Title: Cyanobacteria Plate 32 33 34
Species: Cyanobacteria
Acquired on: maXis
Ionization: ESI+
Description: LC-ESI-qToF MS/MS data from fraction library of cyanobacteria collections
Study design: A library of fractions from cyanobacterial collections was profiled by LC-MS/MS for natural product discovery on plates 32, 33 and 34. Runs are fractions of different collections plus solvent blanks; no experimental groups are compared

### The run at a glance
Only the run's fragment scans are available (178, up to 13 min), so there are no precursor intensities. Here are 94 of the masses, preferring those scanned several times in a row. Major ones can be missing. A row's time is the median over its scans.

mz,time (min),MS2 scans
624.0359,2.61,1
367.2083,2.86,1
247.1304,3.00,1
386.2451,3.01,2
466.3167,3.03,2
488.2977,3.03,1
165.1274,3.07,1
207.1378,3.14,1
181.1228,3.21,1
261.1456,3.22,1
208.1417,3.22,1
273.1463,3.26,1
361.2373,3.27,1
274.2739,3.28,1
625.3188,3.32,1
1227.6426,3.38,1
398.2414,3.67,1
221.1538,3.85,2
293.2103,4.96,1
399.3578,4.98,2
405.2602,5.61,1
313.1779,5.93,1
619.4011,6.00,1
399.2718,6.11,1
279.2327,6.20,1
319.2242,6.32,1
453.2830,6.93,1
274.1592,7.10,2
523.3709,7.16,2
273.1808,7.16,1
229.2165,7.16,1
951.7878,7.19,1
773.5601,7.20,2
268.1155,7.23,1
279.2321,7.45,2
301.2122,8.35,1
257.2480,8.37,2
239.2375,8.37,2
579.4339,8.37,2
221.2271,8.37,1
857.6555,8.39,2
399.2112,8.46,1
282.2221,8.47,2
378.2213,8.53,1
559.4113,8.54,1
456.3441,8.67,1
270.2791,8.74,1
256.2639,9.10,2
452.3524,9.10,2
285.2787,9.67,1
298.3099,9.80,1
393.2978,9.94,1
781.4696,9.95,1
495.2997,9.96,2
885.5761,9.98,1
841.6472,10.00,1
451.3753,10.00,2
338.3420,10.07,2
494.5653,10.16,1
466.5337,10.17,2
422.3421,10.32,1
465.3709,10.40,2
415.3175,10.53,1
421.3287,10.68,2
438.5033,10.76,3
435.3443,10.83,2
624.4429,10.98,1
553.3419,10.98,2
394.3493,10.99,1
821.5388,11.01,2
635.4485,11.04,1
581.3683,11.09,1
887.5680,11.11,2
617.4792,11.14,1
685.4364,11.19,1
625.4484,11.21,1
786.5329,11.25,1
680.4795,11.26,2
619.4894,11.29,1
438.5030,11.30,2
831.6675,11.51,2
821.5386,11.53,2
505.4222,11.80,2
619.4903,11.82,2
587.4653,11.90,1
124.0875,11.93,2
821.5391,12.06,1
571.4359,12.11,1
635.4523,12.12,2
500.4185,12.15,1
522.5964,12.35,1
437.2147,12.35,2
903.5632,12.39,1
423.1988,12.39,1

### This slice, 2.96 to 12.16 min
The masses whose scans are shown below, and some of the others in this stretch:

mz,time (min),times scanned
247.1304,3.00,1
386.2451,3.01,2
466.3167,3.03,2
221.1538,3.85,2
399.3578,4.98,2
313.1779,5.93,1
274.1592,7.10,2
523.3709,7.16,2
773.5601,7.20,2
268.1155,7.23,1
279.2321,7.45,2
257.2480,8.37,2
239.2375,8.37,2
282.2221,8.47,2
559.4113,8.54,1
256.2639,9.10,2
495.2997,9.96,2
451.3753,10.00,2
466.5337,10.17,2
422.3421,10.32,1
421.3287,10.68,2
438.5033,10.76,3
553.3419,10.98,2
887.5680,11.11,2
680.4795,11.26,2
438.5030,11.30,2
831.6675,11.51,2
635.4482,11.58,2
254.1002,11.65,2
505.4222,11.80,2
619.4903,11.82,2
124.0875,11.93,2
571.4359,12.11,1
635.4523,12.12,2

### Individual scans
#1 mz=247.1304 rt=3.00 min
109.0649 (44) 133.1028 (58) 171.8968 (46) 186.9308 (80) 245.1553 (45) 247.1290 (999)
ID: Ion formula probably C13H20NaO3+. A better scan would help confirm this.

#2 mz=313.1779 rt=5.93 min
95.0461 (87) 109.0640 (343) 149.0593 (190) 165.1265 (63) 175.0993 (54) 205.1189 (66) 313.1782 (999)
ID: Tentative formulas, best first: C18H26NaO3+ 0.10.

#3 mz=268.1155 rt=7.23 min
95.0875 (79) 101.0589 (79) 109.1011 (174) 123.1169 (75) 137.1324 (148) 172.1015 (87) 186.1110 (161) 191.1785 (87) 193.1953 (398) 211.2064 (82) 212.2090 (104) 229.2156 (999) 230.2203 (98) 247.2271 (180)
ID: Low-mass fragments fit 109.1011 C8H13+.

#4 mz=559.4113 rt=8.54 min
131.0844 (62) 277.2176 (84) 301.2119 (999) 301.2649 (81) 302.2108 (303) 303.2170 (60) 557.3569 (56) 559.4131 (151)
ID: Tentative formulas, best first: C33H55N2O5+ 0.35.

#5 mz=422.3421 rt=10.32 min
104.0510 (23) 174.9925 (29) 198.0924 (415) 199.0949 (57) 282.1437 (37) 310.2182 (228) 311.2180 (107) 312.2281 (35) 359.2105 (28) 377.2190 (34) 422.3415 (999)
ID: Tentative formulas, best first: C29H44NO+ 0.65. Top candidate: [M+H]+ of C29H43NO. Under C29H44NO+: peaks explained: 310.2182 C21H28NO+, 198.0924 C13H12NO+.

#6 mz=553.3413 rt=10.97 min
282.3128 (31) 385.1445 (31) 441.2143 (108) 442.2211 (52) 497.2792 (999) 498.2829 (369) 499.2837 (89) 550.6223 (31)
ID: Precursor loses C4H8 to 497.2792. Tentative formulas, best first: C29H50N2O6P+ 0.10.

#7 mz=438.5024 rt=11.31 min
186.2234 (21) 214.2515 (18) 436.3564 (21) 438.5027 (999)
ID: Ion formula probably C30H64N+. A better scan would help confirm this.

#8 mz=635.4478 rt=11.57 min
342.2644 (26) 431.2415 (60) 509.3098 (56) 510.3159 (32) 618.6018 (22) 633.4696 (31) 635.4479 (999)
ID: The ion is C35H64NaO8+. A better scan would help confirm this.

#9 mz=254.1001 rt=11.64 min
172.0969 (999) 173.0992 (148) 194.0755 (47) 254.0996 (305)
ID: [M+Na]+ of C10H17NO5; a weak lead is 2-[acetyl(2-acetyloxyethyl)amino]ethyl acetate, CC(=O)OCCN(CCOC(C)=O)C(C)=O or something close to it. (p = 0.51).
Peak assignments:
254.0996: C10H17NNaO5+ (precursor)
172.0969: C8H14NO3+ loss of C2H3NaO2
Ranked candidates for C10H17NO5 [M+Na]+:
2-[acetyl(2-acetyloxyethyl)amino]ethyl acetate, CC(=O)OCCN(CCOC(C)=O)C(C)=O (28%)
something else (72%)

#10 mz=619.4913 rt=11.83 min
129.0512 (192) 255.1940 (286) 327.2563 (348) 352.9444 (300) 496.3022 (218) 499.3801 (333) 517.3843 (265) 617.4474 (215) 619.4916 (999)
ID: Ion formula probably C36H68NaO6+.

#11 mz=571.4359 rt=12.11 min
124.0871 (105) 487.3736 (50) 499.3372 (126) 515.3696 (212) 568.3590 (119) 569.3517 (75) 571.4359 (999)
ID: Ion formula probably C34H60NaO5+. A better scan would help confirm this. (p = 0.67).
Peak assignments:
571.4359: C34H60NaO5+ (precursor)
515.3696: C30H52NaO5+ loss of C4H8
499.3372: C29H48NaO5+ loss of C5H12
487.3736: C29H52NaO4+ loss of C5H8O

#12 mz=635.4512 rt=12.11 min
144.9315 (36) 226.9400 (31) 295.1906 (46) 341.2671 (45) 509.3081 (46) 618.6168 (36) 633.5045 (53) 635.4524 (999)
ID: The ion is C35H64NaO8+. A better scan would help confirm this.

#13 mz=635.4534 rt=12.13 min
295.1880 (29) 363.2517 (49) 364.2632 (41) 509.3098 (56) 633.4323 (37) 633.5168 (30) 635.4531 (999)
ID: Likely formula C35H64O8 ([M+Na]+, ion C35H64NaO8+). A better scan would help confirm this. (p = 0.83).
Peak assignments:
635.4531: C35H64NaO8+ (precursor)
509.3098: C26H46NaO8+
295.1880: C15H28NaO4+

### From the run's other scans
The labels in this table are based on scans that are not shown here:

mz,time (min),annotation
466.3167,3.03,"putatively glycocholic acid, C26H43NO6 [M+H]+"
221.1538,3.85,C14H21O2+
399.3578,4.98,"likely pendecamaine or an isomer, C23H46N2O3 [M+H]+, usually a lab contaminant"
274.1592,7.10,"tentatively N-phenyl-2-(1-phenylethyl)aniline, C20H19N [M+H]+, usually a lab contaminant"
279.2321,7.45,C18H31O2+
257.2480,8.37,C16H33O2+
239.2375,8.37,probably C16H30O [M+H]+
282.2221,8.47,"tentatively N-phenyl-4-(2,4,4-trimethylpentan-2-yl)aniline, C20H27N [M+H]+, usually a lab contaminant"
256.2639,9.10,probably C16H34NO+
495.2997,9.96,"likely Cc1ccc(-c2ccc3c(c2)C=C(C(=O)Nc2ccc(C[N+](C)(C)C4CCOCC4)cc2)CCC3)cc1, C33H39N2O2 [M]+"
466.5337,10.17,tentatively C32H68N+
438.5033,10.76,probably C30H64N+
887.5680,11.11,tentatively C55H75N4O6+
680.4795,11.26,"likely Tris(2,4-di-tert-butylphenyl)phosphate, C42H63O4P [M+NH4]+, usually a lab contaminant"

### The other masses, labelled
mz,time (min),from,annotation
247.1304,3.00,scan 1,tentatively C13H20NaO3+
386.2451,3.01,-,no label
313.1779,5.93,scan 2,no label
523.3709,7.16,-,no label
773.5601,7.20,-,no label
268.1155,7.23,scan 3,no label
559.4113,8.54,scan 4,no label
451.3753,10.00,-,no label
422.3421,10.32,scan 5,no label
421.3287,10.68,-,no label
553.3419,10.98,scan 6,no label
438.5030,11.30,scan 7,tentatively C30H64N+
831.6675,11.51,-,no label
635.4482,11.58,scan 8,probably C35H64NaO8+
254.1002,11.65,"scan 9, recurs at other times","tentatively 2-[acetyl(2-acetyloxyethyl)amino]ethyl acetate or an isomer, C10H17NO5 [M+Na]+, usually a lab contaminant (perhaps background, or a peak's tail)"
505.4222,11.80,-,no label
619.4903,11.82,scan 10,tentatively C36H68NaO6+
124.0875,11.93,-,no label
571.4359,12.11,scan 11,tentatively C34H60NaO5+
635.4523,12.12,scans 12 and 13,probably C35H64O8 [M+Na]+